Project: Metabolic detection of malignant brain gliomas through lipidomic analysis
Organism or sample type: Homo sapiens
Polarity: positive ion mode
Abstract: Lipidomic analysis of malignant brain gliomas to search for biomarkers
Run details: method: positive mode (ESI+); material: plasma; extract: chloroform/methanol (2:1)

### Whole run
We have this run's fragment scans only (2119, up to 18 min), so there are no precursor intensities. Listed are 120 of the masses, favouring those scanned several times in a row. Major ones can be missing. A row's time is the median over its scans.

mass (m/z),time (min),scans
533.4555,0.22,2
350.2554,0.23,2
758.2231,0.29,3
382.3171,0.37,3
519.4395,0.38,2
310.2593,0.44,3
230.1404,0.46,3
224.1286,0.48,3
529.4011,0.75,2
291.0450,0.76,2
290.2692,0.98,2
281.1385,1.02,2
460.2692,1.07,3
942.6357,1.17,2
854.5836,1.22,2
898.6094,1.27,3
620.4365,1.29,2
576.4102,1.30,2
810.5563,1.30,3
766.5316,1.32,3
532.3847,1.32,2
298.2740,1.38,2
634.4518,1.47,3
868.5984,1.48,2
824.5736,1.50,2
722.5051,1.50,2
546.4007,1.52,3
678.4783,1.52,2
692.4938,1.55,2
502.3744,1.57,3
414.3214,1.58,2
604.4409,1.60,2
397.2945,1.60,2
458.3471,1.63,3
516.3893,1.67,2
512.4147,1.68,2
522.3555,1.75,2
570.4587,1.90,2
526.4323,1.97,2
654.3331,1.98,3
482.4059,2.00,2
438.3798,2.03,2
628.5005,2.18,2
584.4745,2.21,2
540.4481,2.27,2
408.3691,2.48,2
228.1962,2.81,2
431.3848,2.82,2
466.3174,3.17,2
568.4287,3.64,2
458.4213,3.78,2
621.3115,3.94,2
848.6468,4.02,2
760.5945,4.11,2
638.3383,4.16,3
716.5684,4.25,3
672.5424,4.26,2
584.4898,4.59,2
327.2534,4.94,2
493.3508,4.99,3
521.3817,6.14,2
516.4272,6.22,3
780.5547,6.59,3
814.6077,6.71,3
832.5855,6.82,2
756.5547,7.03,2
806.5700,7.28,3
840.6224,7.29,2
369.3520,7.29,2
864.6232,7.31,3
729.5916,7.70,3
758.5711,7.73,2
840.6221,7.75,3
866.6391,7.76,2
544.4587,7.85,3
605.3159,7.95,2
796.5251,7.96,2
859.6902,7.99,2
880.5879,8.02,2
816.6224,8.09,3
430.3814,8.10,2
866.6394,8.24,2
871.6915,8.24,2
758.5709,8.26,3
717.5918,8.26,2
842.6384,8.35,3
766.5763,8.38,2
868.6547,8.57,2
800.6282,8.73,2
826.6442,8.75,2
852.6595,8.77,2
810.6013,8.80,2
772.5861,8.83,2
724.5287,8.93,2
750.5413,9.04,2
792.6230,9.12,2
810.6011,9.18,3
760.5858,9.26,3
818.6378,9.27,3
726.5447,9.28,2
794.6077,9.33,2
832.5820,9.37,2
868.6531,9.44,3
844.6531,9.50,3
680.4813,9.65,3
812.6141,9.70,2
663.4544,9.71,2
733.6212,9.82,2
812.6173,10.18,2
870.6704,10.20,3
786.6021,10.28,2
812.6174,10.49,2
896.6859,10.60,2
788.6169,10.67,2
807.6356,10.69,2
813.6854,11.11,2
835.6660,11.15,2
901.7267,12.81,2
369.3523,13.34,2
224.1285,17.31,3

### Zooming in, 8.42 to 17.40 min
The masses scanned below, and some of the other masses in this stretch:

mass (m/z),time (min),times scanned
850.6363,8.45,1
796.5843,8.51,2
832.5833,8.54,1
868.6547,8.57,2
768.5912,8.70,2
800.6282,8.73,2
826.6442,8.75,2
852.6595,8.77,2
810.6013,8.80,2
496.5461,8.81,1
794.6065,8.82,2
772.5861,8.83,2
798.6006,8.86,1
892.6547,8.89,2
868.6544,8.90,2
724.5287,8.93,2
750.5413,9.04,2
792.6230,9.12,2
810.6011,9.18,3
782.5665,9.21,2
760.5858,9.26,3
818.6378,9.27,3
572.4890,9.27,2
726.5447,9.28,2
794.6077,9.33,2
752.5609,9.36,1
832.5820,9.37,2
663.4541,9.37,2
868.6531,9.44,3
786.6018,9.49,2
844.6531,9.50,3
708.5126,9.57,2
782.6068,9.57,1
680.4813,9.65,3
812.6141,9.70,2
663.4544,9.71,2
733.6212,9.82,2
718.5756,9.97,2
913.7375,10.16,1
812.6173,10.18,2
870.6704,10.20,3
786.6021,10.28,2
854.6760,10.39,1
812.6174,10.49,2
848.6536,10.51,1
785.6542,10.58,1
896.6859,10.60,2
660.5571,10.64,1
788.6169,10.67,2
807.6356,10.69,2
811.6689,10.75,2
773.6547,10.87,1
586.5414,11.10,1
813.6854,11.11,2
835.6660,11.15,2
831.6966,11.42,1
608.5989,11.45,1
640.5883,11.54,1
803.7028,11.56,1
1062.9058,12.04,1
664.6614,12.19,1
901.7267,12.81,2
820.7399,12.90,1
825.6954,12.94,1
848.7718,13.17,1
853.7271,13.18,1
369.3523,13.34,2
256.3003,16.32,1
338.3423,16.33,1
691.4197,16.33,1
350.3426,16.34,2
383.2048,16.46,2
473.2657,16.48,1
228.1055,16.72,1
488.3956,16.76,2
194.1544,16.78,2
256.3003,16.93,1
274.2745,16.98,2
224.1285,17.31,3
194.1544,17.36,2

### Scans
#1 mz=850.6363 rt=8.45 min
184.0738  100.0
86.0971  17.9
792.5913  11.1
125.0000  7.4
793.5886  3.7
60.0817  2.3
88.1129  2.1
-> Formula only (level 4): ion C49H89NO8P+; adduct uncertain.
Peak assignments: m/z 86.0971 C5H12N+; m/z 125.0000 C2H6O4P+; m/z 184.0738 C5H15NO4P+; m/z 792.5913 C46H83NO7P+ (C3H6O lost)

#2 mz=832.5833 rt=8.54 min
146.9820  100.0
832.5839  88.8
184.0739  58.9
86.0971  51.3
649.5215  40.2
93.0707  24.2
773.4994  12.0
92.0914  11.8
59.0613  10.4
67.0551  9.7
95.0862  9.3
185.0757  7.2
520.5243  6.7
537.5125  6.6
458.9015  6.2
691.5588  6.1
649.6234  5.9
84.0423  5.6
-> Ion formula C46H84NNaO8P+; adduct and structure open.
Peak assignments: m/z 67.0551 C5H7+; m/z 84.0423 C2H7NNaO+; m/z 86.0971 C5H12N+; m/z 93.0707 C7H9+; m/z 95.0862 C7H11+; m/z 146.9820 C2H5NaO4P+; m/z 832.5839 precursor

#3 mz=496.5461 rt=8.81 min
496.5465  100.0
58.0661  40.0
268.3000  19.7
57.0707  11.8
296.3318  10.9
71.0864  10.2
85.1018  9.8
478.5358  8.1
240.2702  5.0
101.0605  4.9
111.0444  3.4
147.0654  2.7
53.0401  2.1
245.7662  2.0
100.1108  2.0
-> Ion formula C33H70NO+; adduct and structure open.
Peak assignments: m/z 57.0707 C4H9+; m/z 58.0661 C3H8N+; m/z 71.0864 C5H11+; m/z 85.1018 C6H13+; m/z 240.2702 C16H34N+; m/z 296.3318 C20H42N+; m/z 478.5358 C33H68N+ (H2O lost); m/z 496.5465 precursor
Candidates for C33H69NO [M+H]+, with the chance of each: 0.15 N-octadecyl-N-pentadecylhydroxylamine, CCCCCCCCCCCCCCCCCCN(O)CCCCCCCCCCCCCCC; 0.08 N-heptadecyl-N-hexadecylhydroxylamine, CCCCCCCCCCCCCCCCCN(O)CCCCCCCCCCCCCCCC; 0.77 none of these

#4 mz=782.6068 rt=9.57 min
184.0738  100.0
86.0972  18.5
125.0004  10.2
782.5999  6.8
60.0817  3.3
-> Best ion formula, uncertain: C45H85NO7P+.
Peak assignments: m/z 86.0972 C5H12N+; m/z 125.0004 C2H6O4P+; m/z 184.0738 C5H15NO4P+

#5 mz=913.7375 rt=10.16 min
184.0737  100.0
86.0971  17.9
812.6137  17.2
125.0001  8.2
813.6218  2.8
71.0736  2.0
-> Lipid PC 44:3 (C52H98NO8P, [M+NH4]+); chains and positions are not fixed.
Peak assignments: m/z 86.0971 C5H12N+; m/z 125.0001 C2H6O4P+; m/z 184.0737 C5H15NO4P+

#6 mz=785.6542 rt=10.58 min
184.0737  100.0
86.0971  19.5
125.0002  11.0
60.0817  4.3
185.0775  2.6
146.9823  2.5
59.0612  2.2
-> Lipid SM 40:2;O2 (C45H89N2O6P, [M+H]+); chains and positions are not fixed.
Peak assignments: m/z 60.0817 C3H10N+; m/z 86.0971 C5H12N+; m/z 125.0002 C2H6O4P+; m/z 184.0737 C5H15NO4P+

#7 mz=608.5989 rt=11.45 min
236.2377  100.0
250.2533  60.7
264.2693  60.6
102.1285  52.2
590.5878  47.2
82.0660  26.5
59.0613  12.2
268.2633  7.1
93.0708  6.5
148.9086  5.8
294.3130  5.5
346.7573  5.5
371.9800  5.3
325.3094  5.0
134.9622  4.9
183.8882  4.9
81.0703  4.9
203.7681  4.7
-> Lipid Cer 39:1;O2 (C39H77NO3, [M+H]+); chains and positions are not fixed.
Peak assignments: m/z 81.0703 C6H9+; m/z 82.0660 C5H8N+; m/z 93.0708 C7H9+; m/z 102.1285 C6H16N+; m/z 236.2377 C16H30N+; m/z 250.2533 C17H32N+; m/z 264.2693 C18H34N+; m/z 590.5878 C39H76NO2+ (H2O lost)

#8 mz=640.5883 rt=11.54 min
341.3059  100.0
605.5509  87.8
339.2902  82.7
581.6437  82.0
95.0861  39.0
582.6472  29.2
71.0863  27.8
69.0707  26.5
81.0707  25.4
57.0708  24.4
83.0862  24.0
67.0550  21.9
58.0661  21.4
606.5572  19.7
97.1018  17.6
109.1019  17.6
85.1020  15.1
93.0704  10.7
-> Ion formula C39H78NO5+; adduct and structure open. Class: Glycerolipids.
Peak assignments: m/z 57.0708 C4H9+; m/z 67.0550 C5H7+; m/z 69.0707 C5H9+; m/z 71.0863 C5H11+; m/z 81.0707 C6H9+; m/z 83.0862 C6H11+; m/z 85.1020 C6H13+; m/z 93.0704 C7H9+; m/z 95.0861 C7H11+; m/z 97.1018 C7H13+; m/z 109.1019 C8H13+; m/z 339.2902 C21H39O3+; m/z 341.3059 C21H41O3+; m/z 605.5509 C39H73O4+ (H2O + NH3 lost)

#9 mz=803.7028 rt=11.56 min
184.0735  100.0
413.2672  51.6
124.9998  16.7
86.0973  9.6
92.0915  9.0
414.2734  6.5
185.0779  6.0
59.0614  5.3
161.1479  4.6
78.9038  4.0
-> Fragments are those of a sphingomyelin. Mass fits SM 41:0;O2, C46H95N2O6P, as [M+H]+.
Peak assignments: m/z 59.0614 C2H7N2+; m/z 86.0973 C5H12N+; m/z 184.0735 C5H15NO4P+

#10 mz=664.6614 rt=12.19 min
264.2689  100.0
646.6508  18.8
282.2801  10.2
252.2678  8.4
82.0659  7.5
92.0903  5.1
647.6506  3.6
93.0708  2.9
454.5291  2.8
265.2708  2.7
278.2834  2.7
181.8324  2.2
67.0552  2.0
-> [M+H]+ of Cer 18:1;O2/25:0, C43H85NO3 (rule-based lipid annotation).
Peak assignments: m/z 82.0659 C5H8N+; m/z 264.2689 C18H34N+; m/z 282.2801 C18H36NO+; m/z 646.6508 C43H84NO2+ (H2O lost)

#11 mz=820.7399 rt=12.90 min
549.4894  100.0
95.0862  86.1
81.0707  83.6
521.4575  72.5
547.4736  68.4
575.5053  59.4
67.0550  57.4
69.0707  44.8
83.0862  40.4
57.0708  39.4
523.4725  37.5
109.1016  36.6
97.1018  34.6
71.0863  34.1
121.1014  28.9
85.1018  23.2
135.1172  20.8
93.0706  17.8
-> Lipid: TG 48:2 (C51H94O6, [M+NH4]+).
Peak assignments: m/z 57.0708 C4H9+; m/z 67.0550 C5H7+; m/z 69.0707 C5H9+; m/z 71.0863 C5H11+; m/z 81.0707 C6H9+; m/z 83.0862 C6H11+; m/z 85.1018 C6H13+; m/z 93.0706 C7H9+; m/z 95.0862 C7H11+; m/z 97.1018 C7H13+; m/z 109.1016 C8H13+; m/z 121.1014 C9H13+; m/z 135.1172 C10H15+; m/z 521.4575 C33H61O4+; m/z 547.4736 C35H63O4+; m/z 549.4894 C35H65O4+; m/z 575.5053 C37H67O4+

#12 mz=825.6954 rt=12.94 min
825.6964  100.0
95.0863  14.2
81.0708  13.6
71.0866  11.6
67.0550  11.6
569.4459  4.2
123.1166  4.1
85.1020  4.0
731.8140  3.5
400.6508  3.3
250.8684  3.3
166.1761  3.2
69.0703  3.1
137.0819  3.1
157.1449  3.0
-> Appears at about the same time as scan 11, and together they fit one molecule, C51H94O6, as [M+NH4]+ there and [M+Na]+ here. That would make the ion C51H94NaO6+.
Peak assignments: m/z 67.0550 C5H7+; m/z 69.0703 C5H9+; m/z 71.0866 C5H11+; m/z 81.0708 C6H9+; m/z 85.1020 C6H13+; m/z 95.0863 C7H11+; m/z 123.1166 C9H15+; m/z 137.0819 C5H13O4+; m/z 825.6964 precursor

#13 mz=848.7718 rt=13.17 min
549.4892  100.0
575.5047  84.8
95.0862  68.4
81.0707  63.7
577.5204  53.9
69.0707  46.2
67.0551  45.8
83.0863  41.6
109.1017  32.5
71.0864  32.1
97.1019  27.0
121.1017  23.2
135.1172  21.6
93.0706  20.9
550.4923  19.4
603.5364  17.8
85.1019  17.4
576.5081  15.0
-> [M+NH4]+ of TG 50:2, C53H98O6 (rule-based lipid annotation).
Peak assignments: m/z 67.0551 C5H7+; m/z 69.0707 C5H9+; m/z 71.0864 C5H11+; m/z 81.0707 C6H9+; m/z 83.0863 C6H11+; m/z 85.1019 C6H13+; m/z 93.0706 C7H9+; m/z 95.0862 C7H11+; m/z 97.1019 C7H13+; m/z 109.1017 C8H13+; m/z 121.1017 C9H13+; m/z 135.1172 C10H15+; m/z 549.4892 C35H65O4+; m/z 575.5047 C37H67O4+; m/z 577.5204 C37H69O4+; m/z 603.5364 C39H71O4+

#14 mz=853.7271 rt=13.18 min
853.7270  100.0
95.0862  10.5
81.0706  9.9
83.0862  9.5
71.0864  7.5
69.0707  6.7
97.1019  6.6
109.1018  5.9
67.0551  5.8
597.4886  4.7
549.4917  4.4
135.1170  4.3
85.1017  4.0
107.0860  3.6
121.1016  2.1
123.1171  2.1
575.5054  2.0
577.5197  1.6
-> Appears at about the same time as scan 13, and the two masses fit one molecule, C53H98O6, as [M+NH4]+ there and [M+Na]+ here. The ion is then C53H98NaO6+.
Peak assignments: m/z 67.0551 C5H7+; m/z 69.0707 C5H9+; m/z 71.0864 C5H11+; m/z 81.0706 C6H9+; m/z 83.0862 C6H11+; m/z 85.1017 C6H13+; m/z 95.0862 C7H11+; m/z 97.1019 C7H13+; m/z 107.0860 C8H11+; m/z 109.1018 C8H13+; m/z 121.1016 C9H13+; m/z 123.1171 C9H15+; m/z 135.1170 C10H15+; m/z 549.4917 C35H65O4+; m/z 597.4886 C37H66NaO4+; m/z 853.7270 precursor

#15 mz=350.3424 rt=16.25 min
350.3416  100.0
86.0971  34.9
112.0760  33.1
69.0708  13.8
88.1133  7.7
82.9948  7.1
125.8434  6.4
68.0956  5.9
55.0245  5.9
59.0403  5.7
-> Likely formula C23H43NO ([M+H]+, ion C23H44NO+).
Peak assignments: m/z 69.0708 C5H9+; m/z 86.0971 C5H12N+; m/z 88.1133 C5H14N+; m/z 112.0760 C6H10NO+; m/z 350.3416 precursor

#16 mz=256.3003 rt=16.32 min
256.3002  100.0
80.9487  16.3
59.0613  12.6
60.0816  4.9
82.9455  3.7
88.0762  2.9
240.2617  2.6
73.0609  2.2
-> Ion formula C17H38N+; adduct and structure open.

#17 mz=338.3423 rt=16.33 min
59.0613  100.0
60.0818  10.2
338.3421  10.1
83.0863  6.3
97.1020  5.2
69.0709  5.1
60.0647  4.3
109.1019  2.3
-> Best ion formula, uncertain: C22H44NO+. The call may need more than this one scan. Much of the strong signal is not assigned to this ion.

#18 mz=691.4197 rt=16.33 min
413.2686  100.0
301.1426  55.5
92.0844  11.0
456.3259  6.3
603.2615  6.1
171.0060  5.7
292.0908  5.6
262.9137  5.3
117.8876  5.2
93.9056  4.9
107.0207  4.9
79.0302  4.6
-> Best ion formula, uncertain: C40H60NaO8+.
Peak assignments: m/z 301.1426 C16H22NaO4+; m/z 413.2686 C24H38NaO4+
Candidates for C40H60O8 [M+Na]+, with the chance of each: 0.13 CCC(C)C(=O)c1c(O)c(CC=C(C)C)c(O)c(C(CCCCC(C)C)c2c(O)c(CC=C(C)C)c(O)c(C(O)C(C)CC)c2O)c1O (in silico); 0.87 none of these

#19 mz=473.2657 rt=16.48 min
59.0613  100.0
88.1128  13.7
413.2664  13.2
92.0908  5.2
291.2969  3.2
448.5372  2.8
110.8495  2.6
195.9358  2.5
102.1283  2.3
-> Formula candidates: C26H37N2O6+, score 0.52. Assuming C26H37N2O6+: fragment formulas: 88.1128 C5H14N+, 59.0613 C2H7N2+.

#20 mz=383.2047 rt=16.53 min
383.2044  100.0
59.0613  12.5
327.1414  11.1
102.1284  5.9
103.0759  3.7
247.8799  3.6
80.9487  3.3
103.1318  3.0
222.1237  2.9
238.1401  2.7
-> Best ion formula, uncertain: C18H32NaO7+. A better scan would help confirm this.

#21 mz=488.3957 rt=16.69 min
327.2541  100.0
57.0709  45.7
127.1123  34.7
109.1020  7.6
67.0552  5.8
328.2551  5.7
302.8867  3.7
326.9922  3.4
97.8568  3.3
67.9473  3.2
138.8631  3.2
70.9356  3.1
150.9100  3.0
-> Best ion formula, uncertain: C27H54NO6+.
Peak assignments: m/z 57.0709 C4H9+; m/z 67.0552 C5H7+; m/z 109.1020 C8H13+; m/z 127.1123 C8H15O+; m/z 327.2541 C19H35O4+

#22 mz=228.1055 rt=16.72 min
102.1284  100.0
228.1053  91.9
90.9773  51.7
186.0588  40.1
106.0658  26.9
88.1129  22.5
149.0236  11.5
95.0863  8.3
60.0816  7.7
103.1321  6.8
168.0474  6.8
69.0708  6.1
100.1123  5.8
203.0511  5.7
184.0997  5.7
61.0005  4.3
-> Losses from the precursor: C3H6 to 186.0588. By mass alone: 106.0658 C7H8N+, 102.1284 C6H16N+, 100.1123 C6H14N+, 95.0863 C7H11+, 88.1129 C5H14N+, 69.0708 C5H9+, 60.0816 C3H10N+.

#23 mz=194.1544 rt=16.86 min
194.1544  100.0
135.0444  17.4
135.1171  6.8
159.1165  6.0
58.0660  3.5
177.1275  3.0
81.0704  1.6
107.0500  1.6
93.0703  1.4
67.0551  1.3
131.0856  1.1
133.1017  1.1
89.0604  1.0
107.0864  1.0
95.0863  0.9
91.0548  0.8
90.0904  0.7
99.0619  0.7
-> Likely formula C12H19NO ([M+H]+, ion C12H20NO+).

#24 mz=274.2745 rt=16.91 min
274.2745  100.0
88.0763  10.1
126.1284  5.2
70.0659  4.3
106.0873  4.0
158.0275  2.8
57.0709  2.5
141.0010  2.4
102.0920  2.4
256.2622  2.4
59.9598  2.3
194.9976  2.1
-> Tentatively Lauryldiethanolamine, CCCCCCCCCCCCN(CCO)CCO or a related isomer (C16H35NO2, [M+H]+).
Peak assignments: m/z 57.0709 C4H9+; m/z 70.0659 C4H8N+; m/z 88.0763 C4H10NO+; m/z 102.0920 C5H12NO+; m/z 106.0873 C4H12NO2+; m/z 126.1284 C8H16N+; m/z 274.2745 precursor
Candidates, with the chance of each: 0.39 Lauryldiethanolamine, CCCCCCCCCCCCN(CCO)CCO as [M+H]+; 0.03 Palmitic acid, CCCCCCCCCCCCCCCC(=O)O as [M+NH4]+; 0.58 none of these

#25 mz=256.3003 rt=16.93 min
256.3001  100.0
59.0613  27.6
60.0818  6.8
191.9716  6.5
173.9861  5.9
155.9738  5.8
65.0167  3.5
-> Ion formula C17H38N+; adduct and structure open.

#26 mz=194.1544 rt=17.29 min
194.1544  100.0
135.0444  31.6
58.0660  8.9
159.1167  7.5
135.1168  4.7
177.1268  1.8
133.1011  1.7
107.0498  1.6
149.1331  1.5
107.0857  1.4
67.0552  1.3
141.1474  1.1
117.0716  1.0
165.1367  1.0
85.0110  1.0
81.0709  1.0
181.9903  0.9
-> Likely formula C12H19NO ([M+H]+, ion C12H20NO+).

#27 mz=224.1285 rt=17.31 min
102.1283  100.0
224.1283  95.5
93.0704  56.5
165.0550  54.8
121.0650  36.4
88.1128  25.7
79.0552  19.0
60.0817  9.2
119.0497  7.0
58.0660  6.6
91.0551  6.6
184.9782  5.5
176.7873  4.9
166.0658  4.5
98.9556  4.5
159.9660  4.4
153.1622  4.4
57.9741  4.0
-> Ion formula C12H18NO3+; adduct and structure open.
Peak assignments: m/z 58.0660 C3H8N+; m/z 60.0817 C3H10N+; m/z 79.0552 C6H7+; m/z 88.1128 C5H14N+; m/z 91.0551 C7H7+; m/z 93.0704 C7H9+; m/z 119.0497 C8H7O+; m/z 121.0650 C8H9O+; m/z 165.0550 C9H9O3+ (C3H9N lost); m/z 224.1283 precursor

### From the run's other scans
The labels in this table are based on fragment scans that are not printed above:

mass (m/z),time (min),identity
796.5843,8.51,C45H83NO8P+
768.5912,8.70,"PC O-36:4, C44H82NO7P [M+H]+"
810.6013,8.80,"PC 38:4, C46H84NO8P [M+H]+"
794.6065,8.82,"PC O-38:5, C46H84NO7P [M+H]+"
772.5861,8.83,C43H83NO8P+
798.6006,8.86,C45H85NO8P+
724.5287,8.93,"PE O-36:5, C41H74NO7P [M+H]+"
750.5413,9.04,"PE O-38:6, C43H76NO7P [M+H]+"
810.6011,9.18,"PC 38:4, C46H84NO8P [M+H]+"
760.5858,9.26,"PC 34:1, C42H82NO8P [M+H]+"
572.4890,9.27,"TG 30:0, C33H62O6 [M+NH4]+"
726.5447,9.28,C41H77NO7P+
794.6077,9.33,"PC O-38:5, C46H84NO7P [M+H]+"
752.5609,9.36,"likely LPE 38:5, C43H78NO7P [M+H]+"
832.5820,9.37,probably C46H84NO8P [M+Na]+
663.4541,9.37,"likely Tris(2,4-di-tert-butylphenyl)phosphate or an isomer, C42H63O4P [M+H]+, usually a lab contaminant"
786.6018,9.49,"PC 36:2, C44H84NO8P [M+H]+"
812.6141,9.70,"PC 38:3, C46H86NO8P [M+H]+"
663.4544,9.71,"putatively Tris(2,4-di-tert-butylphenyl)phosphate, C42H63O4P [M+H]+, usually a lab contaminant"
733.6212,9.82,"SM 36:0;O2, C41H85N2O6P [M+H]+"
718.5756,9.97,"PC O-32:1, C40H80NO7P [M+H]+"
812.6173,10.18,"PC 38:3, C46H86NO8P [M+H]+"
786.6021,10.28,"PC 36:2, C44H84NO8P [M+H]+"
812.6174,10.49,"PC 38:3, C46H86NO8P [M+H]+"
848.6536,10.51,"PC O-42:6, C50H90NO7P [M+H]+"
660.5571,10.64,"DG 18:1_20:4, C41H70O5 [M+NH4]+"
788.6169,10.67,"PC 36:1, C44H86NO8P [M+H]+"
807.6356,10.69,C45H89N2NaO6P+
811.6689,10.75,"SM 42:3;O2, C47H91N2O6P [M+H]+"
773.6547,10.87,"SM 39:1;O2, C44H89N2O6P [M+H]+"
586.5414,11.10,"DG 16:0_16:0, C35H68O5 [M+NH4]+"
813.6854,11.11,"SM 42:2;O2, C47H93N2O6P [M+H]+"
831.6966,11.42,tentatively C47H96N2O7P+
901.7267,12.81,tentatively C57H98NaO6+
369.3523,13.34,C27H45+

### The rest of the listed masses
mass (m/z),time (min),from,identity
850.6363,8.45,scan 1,C49H89NO8P+
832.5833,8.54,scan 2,C46H84NNaO8P+
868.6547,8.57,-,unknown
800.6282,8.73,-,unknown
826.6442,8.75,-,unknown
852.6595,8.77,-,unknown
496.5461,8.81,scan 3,C33H70NO+
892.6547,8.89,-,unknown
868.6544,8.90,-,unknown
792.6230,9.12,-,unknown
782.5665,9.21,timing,probably [M+Na]+ of the molecule that gives 760.5858 (PC 34:1)
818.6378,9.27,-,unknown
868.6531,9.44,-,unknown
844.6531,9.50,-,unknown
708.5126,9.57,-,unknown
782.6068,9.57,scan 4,tentatively C45H85NO7P+
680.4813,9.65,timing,"probably [M+NH4]+ of the molecule that gives 663.4544 (putatively Tris(2,4-di-tert-butylphenyl)phosphate), usually a lab contaminant"
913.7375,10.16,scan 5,"PC 44:3, C52H98NO8P [M+NH4]+"
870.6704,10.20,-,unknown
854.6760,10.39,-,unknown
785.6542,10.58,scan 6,"SM 40:2;O2, C45H89N2O6P [M+H]+"
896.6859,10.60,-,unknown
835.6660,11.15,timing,probably [M+Na]+ of the molecule that gives 813.6854 (SM 42:2;O2)
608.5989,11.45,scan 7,"Cer 39:1;O2, C39H77NO3 [M+H]+"
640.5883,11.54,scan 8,C39H78NO5+
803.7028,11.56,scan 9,"SM 41:0;O2, C46H95N2O6P [M+H]+"
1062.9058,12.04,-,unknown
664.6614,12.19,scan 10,"Cer 18:1;O2/25:0, C43H85NO3 [M+H]+"
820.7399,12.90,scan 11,"TG 48:2, C51H94O6 [M+NH4]+"
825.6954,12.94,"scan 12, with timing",probably [M+Na]+ of the molecule that gives 820.7399 (TG 48:2)
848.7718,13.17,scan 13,"TG 50:2, C53H98O6 [M+NH4]+"
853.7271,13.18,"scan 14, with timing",probably [M+Na]+ of the molecule that gives 848.7718 (TG 50:2)
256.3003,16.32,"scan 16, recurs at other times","probably C17H38N+ (perhaps background, or a peak's tail)"
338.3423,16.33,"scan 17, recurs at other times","tentatively C22H44NO+ (the spectrum may be mixed) (perhaps background, or a peak's tail)"
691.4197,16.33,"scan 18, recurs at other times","tentatively C40H60NaO8+ (perhaps background, or a peak's tail)"
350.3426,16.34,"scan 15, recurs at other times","probably C23H43NO [M+H]+ (perhaps background, or a peak's tail)"
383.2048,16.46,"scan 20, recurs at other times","tentatively C18H32NaO7+ (perhaps background, or a peak's tail)"
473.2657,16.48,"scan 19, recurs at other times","unknown (perhaps background, or a peak's tail)"
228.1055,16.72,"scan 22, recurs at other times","unknown (perhaps background, or a peak's tail)"
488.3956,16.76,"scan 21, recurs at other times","tentatively C27H54NO6+ (perhaps background, or a peak's tail)"
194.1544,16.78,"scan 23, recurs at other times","probably C12H19NO [M+H]+ (perhaps background, or a peak's tail)"
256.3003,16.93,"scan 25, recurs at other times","probably C17H38N+ (perhaps background, or a peak's tail)"
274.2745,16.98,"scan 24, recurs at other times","tentatively Lauryldiethanolamine or an isomer, C16H35NO2 [M+H]+, usually a lab contaminant (perhaps background, or a peak's tail)"
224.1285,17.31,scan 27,C12H18NO3+
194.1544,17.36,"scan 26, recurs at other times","probably C12H19NO [M+H]+ (perhaps background, or a peak's tail)"

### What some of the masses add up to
- At 9.26 min, 2 masses probably come from one molecule, PC 34:1 (C42H82NO8P): 760.5858 [M+H]+ and 782.5665 [M+Na]+.
- At 9.71 min, 2 masses probably come from one molecule, putatively Tris(2,4-di-tert-butylphenyl)phosphate (C42H63O4P), usually a lab contaminant: 663.4544 [M+H]+ and 680.4813 [M+NH4]+.
- At 11.11 min, 2 masses probably come from one molecule, SM 42:2;O2 (C47H93N2O6P): 813.6854 [M+H]+ and 835.6660 [M+Na]+.
- At 12.90 min, 2 masses probably come from one molecule, TG 48:2 (C51H94O6): 820.7399 [M+NH4]+ and 825.6954 [M+Na]+.
- At 13.17 min, 2 masses probably come from one molecule, TG 50:2 (C53H98O6): 848.7718 [M+NH4]+ and 853.7271 [M+Na]+.